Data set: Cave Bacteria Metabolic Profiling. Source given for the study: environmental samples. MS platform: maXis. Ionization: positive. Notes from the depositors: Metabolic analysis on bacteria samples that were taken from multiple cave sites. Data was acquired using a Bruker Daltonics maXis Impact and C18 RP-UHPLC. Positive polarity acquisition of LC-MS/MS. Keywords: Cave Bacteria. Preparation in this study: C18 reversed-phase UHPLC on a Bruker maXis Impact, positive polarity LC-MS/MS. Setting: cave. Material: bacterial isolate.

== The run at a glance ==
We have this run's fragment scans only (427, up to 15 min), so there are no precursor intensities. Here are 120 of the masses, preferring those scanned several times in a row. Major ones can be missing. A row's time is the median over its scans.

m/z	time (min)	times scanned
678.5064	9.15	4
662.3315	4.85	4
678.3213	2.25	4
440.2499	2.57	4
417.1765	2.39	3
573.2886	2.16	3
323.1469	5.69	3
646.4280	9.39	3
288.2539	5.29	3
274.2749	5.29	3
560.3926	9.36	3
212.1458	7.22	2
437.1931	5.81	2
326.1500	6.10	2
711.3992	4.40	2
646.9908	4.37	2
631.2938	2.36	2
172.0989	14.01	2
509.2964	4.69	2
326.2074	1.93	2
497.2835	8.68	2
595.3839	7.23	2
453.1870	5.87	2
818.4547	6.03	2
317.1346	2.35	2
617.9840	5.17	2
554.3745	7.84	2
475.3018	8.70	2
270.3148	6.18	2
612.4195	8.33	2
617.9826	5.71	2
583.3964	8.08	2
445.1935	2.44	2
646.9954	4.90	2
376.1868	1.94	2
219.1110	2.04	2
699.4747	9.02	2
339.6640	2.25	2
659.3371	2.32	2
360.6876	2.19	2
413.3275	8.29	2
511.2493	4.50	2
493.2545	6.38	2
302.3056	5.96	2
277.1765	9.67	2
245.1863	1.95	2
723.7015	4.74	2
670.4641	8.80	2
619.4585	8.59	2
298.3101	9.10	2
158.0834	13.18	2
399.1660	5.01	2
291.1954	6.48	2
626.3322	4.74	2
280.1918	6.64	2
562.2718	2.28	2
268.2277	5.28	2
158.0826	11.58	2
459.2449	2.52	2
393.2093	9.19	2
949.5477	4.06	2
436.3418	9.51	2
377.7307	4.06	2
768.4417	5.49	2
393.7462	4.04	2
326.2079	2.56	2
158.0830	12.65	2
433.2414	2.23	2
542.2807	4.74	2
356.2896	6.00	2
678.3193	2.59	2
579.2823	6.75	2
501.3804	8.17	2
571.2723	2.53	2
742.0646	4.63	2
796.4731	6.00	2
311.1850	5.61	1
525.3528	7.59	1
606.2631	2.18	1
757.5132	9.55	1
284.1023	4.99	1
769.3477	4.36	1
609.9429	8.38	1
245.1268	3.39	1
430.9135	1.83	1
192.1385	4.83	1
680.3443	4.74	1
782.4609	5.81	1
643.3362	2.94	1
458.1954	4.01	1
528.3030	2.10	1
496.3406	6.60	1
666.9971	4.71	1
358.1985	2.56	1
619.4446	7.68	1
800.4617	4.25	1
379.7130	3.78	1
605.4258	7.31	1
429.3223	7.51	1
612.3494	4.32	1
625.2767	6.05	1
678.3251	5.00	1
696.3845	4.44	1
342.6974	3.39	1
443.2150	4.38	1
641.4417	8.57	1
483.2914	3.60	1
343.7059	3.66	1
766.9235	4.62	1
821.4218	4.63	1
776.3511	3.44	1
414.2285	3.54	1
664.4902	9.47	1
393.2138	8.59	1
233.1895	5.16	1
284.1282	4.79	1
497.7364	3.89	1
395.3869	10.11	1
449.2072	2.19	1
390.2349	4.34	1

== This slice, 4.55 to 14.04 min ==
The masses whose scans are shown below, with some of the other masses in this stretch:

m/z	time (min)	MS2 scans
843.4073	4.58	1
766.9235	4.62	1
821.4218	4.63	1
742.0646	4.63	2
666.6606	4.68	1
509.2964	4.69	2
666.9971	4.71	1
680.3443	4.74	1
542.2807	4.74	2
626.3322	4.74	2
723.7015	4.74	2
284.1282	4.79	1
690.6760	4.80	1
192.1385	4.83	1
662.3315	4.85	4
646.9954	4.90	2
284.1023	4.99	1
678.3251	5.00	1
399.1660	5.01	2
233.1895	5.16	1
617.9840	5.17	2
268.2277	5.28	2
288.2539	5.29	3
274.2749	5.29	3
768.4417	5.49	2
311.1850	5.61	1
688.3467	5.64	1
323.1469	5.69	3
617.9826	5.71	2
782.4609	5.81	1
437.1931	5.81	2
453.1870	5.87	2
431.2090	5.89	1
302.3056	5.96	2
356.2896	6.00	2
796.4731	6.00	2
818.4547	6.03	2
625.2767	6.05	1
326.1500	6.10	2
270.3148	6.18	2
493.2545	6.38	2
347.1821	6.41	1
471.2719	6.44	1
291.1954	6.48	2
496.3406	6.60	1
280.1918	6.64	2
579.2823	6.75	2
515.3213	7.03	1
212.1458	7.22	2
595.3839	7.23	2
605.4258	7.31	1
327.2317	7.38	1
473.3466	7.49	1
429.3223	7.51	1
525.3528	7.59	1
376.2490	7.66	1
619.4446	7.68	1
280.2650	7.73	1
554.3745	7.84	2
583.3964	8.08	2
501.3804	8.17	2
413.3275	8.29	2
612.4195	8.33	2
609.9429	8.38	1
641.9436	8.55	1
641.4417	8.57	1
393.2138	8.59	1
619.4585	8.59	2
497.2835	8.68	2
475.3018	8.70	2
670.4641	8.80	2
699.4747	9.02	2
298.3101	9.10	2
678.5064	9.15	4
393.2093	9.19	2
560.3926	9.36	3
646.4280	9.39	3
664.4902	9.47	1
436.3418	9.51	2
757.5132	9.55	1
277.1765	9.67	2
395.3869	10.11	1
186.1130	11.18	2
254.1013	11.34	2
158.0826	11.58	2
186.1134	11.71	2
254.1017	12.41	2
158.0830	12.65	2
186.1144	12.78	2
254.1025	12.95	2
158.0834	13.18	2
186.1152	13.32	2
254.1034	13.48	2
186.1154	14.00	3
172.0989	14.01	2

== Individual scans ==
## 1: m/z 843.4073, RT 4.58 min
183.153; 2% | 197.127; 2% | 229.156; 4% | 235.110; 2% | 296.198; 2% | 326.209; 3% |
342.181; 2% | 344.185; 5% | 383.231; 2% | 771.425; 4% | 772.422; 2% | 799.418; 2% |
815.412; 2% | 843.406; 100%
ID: Best ion formula, uncertain: C41H56N8NaO10+. Another ion of the same compound would help confirm this.
Assigned peaks:
799.418: C40H56N8NaO8+ (loss of CO2)
815.412: C40H56N8NaO9+ (loss of CO)
843.406: precursor

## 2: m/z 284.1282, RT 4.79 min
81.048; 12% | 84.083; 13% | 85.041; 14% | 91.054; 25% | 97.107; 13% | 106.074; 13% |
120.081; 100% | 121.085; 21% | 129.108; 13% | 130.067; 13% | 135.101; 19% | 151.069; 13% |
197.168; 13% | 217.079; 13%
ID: Tentatively O=C(Cc1ccccc1)NC(Cc1ccccc1)C(=O)O (C17H17NO3, [M+H]+).

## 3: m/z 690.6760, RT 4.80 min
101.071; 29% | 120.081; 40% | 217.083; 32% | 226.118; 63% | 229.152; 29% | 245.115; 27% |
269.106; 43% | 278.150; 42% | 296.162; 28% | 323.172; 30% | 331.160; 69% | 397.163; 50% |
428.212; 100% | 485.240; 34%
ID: Small ions: 101.071 C4H9N2O+.

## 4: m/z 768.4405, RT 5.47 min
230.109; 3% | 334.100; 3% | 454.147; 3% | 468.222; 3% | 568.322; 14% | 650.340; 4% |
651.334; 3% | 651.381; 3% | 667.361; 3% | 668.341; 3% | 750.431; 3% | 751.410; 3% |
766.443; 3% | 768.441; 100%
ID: Neutral losses: NH3 to 751.410, H2O to 750.431.

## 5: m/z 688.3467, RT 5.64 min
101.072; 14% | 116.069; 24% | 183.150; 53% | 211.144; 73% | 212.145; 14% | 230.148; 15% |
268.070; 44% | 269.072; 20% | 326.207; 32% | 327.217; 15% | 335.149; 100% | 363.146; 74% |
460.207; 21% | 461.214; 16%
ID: Small ions: 116.069 C5H10NO2+, 101.072 C4H9N2O+.

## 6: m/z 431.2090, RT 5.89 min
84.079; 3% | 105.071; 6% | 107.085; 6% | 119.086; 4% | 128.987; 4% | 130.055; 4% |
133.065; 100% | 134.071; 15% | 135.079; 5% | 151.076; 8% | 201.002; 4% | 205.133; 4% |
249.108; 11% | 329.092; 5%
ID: Best ion formula, uncertain: C24H31O7+. A better scan would help confirm this.
Assigned peaks:
105.071: C8H9+
107.085: C8H11+
119.086: C9H11+
133.065: C9H9O+
135.079: C9H11O+
151.076: C9H11O2+

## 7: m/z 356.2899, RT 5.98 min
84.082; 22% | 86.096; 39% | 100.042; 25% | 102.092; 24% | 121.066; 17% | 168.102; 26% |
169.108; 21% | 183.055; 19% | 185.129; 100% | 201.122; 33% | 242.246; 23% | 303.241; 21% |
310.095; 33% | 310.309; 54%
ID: Small ions: 86.096 C5H12N+, 84.082 C5H10N+.

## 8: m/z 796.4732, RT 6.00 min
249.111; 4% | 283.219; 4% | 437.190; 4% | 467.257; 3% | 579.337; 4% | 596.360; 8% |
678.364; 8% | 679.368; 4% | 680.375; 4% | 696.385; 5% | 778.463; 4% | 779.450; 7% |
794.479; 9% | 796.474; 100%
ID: Neutral losses: NH3 to 779.450, H2O to 778.463.

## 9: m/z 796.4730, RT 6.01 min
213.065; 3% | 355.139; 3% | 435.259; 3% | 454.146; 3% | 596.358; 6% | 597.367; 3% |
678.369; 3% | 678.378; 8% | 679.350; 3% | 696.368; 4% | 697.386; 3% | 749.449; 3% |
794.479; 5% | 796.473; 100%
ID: No confident match or formula.

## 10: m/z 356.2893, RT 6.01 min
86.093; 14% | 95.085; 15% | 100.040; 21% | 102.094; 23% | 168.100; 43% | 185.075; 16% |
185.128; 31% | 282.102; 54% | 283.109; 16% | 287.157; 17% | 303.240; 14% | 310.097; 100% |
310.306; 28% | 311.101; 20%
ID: Unassigned.

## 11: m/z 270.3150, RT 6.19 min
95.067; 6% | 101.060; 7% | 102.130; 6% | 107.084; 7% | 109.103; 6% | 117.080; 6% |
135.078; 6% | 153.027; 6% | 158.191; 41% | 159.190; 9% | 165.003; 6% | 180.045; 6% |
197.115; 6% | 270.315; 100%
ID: Best ion formula, uncertain: C18H40N+.

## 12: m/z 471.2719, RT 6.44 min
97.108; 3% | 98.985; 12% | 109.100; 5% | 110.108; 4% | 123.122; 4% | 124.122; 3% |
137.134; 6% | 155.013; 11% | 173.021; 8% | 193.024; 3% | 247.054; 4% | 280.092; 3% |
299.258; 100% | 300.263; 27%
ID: Lipid LPG 15:0 (C21H43O9P, [M+H]+); chains and positions are not fixed.
Assigned peaks:
98.985: H4O4P+
109.100: C8H13+
137.134: C10H17+
173.021: C3H10O6P+
299.258: C18H35O3+

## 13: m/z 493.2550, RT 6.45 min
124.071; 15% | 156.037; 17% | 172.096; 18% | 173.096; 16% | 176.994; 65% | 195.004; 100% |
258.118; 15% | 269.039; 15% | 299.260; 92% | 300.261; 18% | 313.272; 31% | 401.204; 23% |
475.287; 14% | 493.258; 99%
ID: Appears at about the same time as scan 12, and together they fit one molecule, C21H43O9P, as [M+H]+ there and [M+Na]+ here. A weak lead: LPG 15:0, C21H43O9P, [M+Na]+. A better scan would help confirm this.
Assigned peaks:
173.096: C12H13O+
299.260: C18H35O3+
313.272: C19H37O3+
493.258: precursor

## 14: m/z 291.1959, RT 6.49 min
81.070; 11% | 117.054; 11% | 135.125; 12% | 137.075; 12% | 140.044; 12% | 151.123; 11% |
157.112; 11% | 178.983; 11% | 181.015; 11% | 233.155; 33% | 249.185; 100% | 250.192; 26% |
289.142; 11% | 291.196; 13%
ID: Best ion formula, uncertain: C18H27O3+.
Assigned peaks:
81.070: C6H9+
117.054: C5H9O3+
233.155: C15H21O2+ (loss of C3H6O)
249.185: C16H25O2+ (loss of C2H2O)
291.196: precursor

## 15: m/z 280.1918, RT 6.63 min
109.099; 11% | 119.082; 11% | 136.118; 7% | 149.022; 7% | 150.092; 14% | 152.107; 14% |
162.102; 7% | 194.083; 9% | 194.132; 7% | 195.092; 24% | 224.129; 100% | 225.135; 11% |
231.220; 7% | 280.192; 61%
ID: Ion C16H26NO3+, likely [M+H]+ of C16H25NO3; structure open.
Assigned peaks:
149.022: C8H5O3+
150.092: C9H12NO+
152.107: C9H14NO+
194.083: C10H12NO3+ (loss of C6H14)
224.129: C12H18NO3+ (loss of C4H8)
280.192: precursor

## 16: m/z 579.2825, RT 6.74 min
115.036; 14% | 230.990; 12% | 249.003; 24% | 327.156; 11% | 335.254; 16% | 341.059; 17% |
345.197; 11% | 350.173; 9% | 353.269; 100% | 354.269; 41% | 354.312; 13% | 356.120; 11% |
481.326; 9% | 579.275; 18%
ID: A weak lead: SQMG 16:0, C25H48O11S, [M+Na]+. A better scan would help confirm this.
Assigned peaks:
115.036: C3H8NaO3+
335.254: C19H36NaO3+
579.275: precursor

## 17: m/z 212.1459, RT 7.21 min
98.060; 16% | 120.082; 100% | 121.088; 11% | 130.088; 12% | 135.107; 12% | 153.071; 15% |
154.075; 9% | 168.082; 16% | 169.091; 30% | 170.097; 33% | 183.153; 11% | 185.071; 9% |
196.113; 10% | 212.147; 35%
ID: Ion C15H18N+, likely [M+H]+ of C15H17N; structure open. A better scan would help confirm this.
Candidates for C15H17N [M+H]+, with the chance of each:
0.18 N-phenyl-4-propan-2-ylaniline, CC(C)c1ccc(Nc2ccccc2)cc1
0.04 N-phenyl-3-propan-2-ylaniline, CC(C)c1cccc(Nc2ccccc2)c1
0.78 none of these
Assigned peaks:
120.082: C8H10N+ (loss of C7H8)
153.071: C12H9+ (loss of C3H9N)
168.082: C12H10N+ (loss of C3H8)
170.097: C12H12N+ (loss of C3H6)
196.113: C14H14N+ (loss of CH4)

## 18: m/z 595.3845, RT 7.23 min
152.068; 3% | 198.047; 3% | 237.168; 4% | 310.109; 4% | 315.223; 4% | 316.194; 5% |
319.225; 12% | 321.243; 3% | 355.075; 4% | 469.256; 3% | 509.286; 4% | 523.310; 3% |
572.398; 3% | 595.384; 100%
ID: Best ion formula, uncertain: C31H56NaO9+. Another ion of the same compound would help confirm this.

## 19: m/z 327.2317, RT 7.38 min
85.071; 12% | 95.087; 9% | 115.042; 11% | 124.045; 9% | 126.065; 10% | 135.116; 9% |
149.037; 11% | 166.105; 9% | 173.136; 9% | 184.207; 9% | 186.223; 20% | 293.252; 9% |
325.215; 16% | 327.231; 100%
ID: Ion formula C20H32NaO2+; adduct and structure open. Another ion of the same compound would help confirm this.

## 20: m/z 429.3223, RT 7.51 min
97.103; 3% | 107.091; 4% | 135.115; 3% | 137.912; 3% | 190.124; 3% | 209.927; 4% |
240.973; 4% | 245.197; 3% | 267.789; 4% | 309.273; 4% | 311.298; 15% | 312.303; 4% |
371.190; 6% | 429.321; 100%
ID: Unassigned.

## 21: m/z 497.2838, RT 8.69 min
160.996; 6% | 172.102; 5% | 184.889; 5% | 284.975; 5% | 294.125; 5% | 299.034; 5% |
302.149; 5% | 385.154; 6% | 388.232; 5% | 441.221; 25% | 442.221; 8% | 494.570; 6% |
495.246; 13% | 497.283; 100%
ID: Best ion formula, uncertain: C28H43NaO4P+. Another ion of the same compound would help confirm this.

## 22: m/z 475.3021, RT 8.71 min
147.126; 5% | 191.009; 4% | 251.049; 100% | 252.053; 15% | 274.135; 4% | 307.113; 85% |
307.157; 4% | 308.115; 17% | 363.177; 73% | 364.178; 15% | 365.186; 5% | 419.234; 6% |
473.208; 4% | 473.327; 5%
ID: Best ion formula, uncertain: C28H44O4P+.

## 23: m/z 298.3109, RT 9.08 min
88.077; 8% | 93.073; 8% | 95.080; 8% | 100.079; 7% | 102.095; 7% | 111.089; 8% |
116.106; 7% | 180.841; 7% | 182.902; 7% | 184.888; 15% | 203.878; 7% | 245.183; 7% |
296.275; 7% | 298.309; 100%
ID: Best ion formula, uncertain: C19H40NO+.

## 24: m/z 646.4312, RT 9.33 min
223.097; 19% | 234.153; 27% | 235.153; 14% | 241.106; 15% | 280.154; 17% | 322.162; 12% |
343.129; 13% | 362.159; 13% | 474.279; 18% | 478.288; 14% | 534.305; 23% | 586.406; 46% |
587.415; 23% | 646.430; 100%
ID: Best ion formula, uncertain: C35H61NNaO8+. A better scan would help confirm this.
Assigned peaks:
223.097: C12H15O4+
235.153: C11H23O5+
362.159: C17H25NNaO6+
474.279: C25H41NNaO6+
534.305: C27H45NNaO8+
586.406: C33H57NNaO6+ (loss of C2H4O2)
646.430: precursor

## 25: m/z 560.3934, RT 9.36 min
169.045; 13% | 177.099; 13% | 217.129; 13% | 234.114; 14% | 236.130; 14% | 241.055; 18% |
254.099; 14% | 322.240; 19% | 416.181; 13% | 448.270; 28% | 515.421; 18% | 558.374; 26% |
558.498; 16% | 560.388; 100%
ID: Best ion formula, uncertain: C31H55NNaO6+. A better scan would help confirm this.
Assigned peaks:
169.045: C6H10NaO4+
234.114: C13H16NO3+
236.130: C13H18NO3+
322.240: C19H32NO3+
448.270: C23H39NNaO6+
560.388: precursor

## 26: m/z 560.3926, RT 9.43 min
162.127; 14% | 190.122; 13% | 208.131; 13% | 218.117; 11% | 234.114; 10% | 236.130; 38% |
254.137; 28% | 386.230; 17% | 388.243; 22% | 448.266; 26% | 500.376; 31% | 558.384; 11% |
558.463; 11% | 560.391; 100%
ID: Ion C31H55NNaO6+, likely [M+Na]+ of C31H55NO6; structure open. A better scan would help confirm this.
Assigned peaks:
234.114: C13H16NO3+
236.130: C13H18NO3+
386.230: C21H33NNaO4+
388.243: C21H35NNaO4+
448.266: C23H39NNaO6+
560.391: precursor

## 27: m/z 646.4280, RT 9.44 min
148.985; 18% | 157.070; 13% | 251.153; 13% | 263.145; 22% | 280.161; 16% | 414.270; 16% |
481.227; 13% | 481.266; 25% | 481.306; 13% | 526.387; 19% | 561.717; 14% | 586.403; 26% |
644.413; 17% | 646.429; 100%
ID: Best ion formula, uncertain: C35H61NNaO8+. A better scan would help confirm this.
Assigned peaks:
263.145: C19H19O+
586.403: C33H57NNaO6+ (loss of C2H4O2)
646.429: precursor

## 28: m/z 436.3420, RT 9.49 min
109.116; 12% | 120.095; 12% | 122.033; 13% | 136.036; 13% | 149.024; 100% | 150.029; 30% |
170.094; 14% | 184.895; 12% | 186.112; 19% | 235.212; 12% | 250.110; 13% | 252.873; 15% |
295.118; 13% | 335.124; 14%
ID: Best ion formula, uncertain: C26H46NO4+. Much of the strong signal is not assigned to this ion.

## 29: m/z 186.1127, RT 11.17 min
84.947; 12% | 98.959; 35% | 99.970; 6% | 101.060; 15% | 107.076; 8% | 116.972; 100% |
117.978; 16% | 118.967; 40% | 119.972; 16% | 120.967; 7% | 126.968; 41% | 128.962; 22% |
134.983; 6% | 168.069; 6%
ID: Reads as inorganic or metal-containing ion. A better scan would help confirm this.

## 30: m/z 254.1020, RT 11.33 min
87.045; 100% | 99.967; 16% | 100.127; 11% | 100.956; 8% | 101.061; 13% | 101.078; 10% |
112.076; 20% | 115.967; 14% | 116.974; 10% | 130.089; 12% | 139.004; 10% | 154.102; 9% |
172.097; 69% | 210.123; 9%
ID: Ion C10H17NNaO5+, likely [M+Na]+ of C10H17NO5; structure open. Likely class: Carboxylic acids and derivatives. A better scan would help confirm this.
Candidates for C10H17NO5 [M+Na]+, with the chance of each:
0.37 2-[acetyl(2-acetyloxyethyl)amino]ethyl acetate, CC(=O)OCCN(CCOC(C)=O)C(C)=O
0.63 none of these
Assigned peaks:
87.045: C4H7O2+
101.061: C5H9O2+
112.076: C6H10NO+
172.097: C8H14NO3+ (loss of C2H3NaO2)

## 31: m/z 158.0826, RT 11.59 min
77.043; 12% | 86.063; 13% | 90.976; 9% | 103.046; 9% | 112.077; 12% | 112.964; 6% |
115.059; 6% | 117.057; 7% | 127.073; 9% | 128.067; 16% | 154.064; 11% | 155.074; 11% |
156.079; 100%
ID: Best ion formula, uncertain: C7H12NO3+. A better scan would help confirm this. Much of the strong signal is not assigned to this ion.

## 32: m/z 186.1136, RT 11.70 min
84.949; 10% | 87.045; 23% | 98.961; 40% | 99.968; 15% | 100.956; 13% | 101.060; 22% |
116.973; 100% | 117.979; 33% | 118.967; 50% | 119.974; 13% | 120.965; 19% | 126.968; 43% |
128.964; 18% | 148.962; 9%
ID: Best ion formula, uncertain: C9H16NO3+. The call may need more than this one scan. Much of the strong signal is not assigned to this ion.

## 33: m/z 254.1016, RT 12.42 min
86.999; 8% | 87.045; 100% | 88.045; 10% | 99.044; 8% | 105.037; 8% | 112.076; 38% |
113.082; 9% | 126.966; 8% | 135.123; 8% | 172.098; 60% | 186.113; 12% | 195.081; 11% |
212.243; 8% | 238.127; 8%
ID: Tentatively 2-[acetyl(2-acetyloxyethyl)amino]ethyl acetate, CC(=O)OCCN(CCOC(C)=O)C(C)=O (C10H17NO5, [M+Na]+). A better scan would help confirm this.
Candidates for C10H17NO5 [M+Na]+, with the chance of each:
0.59 2-[acetyl(2-acetyloxyethyl)amino]ethyl acetate, CC(=O)OCCN(CCOC(C)=O)C(C)=O
0.41 none of these
Assigned peaks:
87.045: C4H7O2+
99.044: C5H7O2+
112.076: C6H10NO+
172.098: C8H14NO3+ (loss of C2H3NaO2)
186.113: C9H16NO3+ (loss of CHNaO2)

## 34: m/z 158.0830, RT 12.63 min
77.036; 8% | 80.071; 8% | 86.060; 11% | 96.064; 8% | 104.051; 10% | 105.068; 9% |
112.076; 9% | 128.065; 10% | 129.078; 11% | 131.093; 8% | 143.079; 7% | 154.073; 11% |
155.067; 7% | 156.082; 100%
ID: Best ion formula, uncertain: C7H12NO3+. A better scan would help confirm this. Much of the strong signal is not assigned to this ion.

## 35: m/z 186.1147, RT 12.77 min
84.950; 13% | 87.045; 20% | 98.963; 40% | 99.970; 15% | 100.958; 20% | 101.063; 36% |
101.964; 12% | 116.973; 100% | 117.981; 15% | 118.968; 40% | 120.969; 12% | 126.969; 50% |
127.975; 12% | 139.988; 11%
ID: Reads as calcium adduct ion (CaC8H20NO+).

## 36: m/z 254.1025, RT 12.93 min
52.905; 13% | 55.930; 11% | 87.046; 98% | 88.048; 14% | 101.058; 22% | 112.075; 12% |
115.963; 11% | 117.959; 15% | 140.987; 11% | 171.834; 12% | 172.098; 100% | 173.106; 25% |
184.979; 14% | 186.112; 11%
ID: Ion C10H17NNaO5+, likely [M+Na]+ of C10H17NO5; structure open. Likely class: Carboxylic acids and derivatives. A better scan would help confirm this.
Candidates for C10H17NO5 [M+Na]+, with the chance of each:
0.32 2-[acetyl(2-acetyloxyethyl)amino]ethyl acetate, CC(=O)OCCN(CCOC(C)=O)C(C)=O
0.68 none of these
Assigned peaks:
87.046: C4H7O2+
101.058: C5H9O2+
172.098: C8H14NO3+ (loss of C2H3NaO2)

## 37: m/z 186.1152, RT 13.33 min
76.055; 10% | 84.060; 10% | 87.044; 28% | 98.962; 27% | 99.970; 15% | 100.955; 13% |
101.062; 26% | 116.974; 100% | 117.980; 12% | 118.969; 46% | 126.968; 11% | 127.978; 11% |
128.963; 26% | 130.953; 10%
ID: Reads as calcium adduct ion (CaC8H20NO+).

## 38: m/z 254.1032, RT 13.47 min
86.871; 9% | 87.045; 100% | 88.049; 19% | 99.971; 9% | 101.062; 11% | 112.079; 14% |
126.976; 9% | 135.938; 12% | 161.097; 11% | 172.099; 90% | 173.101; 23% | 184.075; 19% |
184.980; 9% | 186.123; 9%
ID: Small ions: 87.045 C4H7O2+. Formula candidates: C12H16NO5+ 0.47.

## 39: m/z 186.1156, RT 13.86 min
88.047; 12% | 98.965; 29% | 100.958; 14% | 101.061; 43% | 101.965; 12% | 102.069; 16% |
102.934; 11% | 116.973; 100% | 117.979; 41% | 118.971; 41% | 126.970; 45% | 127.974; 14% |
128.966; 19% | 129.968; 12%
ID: No annotation.

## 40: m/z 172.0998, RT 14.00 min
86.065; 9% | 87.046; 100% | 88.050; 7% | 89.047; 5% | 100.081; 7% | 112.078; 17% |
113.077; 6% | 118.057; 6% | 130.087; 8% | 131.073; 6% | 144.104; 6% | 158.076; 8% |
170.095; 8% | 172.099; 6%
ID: Neutral losses: C2H4O2 to 112.078. Small ions: 144.104 C7H14NO2+, 87.046 C4H7O2+.

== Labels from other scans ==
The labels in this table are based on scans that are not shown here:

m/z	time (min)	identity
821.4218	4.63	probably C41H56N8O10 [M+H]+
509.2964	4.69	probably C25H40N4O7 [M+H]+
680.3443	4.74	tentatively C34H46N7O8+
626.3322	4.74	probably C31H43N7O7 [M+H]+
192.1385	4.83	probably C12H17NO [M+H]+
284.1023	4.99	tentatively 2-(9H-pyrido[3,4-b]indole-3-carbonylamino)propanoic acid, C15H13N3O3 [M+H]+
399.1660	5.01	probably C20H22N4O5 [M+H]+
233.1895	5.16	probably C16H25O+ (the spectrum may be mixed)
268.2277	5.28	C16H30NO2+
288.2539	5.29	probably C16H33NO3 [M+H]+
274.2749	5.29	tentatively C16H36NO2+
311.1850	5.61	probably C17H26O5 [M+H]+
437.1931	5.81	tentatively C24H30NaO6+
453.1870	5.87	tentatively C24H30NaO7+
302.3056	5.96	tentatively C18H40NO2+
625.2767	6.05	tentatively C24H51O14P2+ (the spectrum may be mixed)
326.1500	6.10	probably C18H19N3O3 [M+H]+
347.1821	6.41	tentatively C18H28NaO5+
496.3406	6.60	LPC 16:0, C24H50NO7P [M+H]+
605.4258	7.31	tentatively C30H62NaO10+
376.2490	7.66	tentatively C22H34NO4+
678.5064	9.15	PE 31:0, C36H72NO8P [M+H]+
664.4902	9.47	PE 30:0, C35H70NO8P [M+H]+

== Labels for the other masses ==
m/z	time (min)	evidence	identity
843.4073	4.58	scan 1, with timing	probably [M+Na]+ of the molecule that gives 821.4218 (C41H56N8O10)
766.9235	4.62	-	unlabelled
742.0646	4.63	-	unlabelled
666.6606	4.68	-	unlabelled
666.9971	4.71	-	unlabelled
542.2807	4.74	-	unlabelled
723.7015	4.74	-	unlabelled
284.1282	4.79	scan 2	tentatively O=C(Cc1ccccc1)NC(Cc1ccccc1)C(=O)O, C17H17NO3 [M+H]+
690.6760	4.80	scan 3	unlabelled
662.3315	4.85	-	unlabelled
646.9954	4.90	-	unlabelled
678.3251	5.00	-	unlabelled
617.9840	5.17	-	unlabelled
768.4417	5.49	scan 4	unlabelled
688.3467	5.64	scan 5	unlabelled
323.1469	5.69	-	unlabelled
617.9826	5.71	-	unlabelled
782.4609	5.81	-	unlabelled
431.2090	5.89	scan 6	tentatively C24H31O7+
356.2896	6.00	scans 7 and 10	unlabelled
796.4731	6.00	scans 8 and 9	unlabelled
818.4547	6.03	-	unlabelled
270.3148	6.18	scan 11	tentatively C18H40N+
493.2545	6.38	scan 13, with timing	probably [M+Na]+ of the molecule that gives 471.2719 (LPG 15:0)
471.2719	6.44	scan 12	LPG 15:0, C21H43O9P [M+H]+
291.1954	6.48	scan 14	tentatively C18H27O3+
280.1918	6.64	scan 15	probably C16H25NO3 [M+H]+
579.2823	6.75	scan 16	tentatively SQMG 16:0, C25H48O11S [M+Na]+
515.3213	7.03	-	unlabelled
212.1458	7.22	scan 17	probably C15H17N [M+H]+
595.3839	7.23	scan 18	tentatively C31H56NaO9+
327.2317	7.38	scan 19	probably C20H32NaO2+
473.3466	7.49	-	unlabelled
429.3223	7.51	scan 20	unlabelled
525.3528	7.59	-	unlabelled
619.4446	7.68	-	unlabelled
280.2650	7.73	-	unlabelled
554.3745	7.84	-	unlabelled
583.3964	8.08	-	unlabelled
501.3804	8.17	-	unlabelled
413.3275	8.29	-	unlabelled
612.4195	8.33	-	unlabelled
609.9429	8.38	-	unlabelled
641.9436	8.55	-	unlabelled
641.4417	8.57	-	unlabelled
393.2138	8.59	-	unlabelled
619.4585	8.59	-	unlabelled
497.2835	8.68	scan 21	tentatively C28H43NaO4P+
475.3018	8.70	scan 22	tentatively C28H44O4P+
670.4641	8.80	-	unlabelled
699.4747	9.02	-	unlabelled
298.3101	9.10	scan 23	tentatively C19H40NO+
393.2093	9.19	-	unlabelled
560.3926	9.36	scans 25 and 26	probably C31H55NO6 [M+Na]+
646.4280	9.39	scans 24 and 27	tentatively C35H61NNaO8+
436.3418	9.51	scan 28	tentatively C26H46NO4+ (the spectrum may be mixed)
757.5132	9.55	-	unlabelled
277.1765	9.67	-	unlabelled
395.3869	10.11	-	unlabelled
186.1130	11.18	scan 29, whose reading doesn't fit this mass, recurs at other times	unlabelled (perhaps background, or a peak's tail)
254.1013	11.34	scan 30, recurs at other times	probably C10H17NO5 [M+Na]+ (perhaps background, or a peak's tail)
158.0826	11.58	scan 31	tentatively C7H12NO3+ (the spectrum may be mixed)
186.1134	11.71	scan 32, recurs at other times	tentatively C9H16NO3+ (the spectrum may be mixed) (perhaps background, or a peak's tail)
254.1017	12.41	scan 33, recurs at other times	tentatively 2-[acetyl(2-acetyloxyethyl)amino]ethyl acetate, C10H17NO5 [M+Na]+, usually a lab contaminant (perhaps background, or a peak's tail)
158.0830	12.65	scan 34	tentatively C7H12NO3+ (the spectrum may be mixed)
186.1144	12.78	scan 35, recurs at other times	probably a calcium adduct ion (perhaps background, or a peak's tail)
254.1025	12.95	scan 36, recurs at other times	probably C10H17NO5 [M+Na]+ (perhaps background, or a peak's tail)
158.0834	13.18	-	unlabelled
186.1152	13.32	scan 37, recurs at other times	probably a calcium adduct ion (perhaps background, or a peak's tail)
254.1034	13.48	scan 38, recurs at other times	unlabelled (perhaps background, or a peak's tail)
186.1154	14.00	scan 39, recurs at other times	unlabelled (perhaps background, or a peak's tail)
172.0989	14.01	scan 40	unlabelled

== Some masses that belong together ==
- At 4.63 min, 2 masses probably come from one molecule, C41H56N8O10: 821.4218 [M+H]+ and 843.4073 [M+Na]+.
- At 6.44 min, 2 masses probably come from one molecule, LPG 15:0 (C21H43O9P): 471.2719 [M+H]+ and 493.2545 [M+Na]+.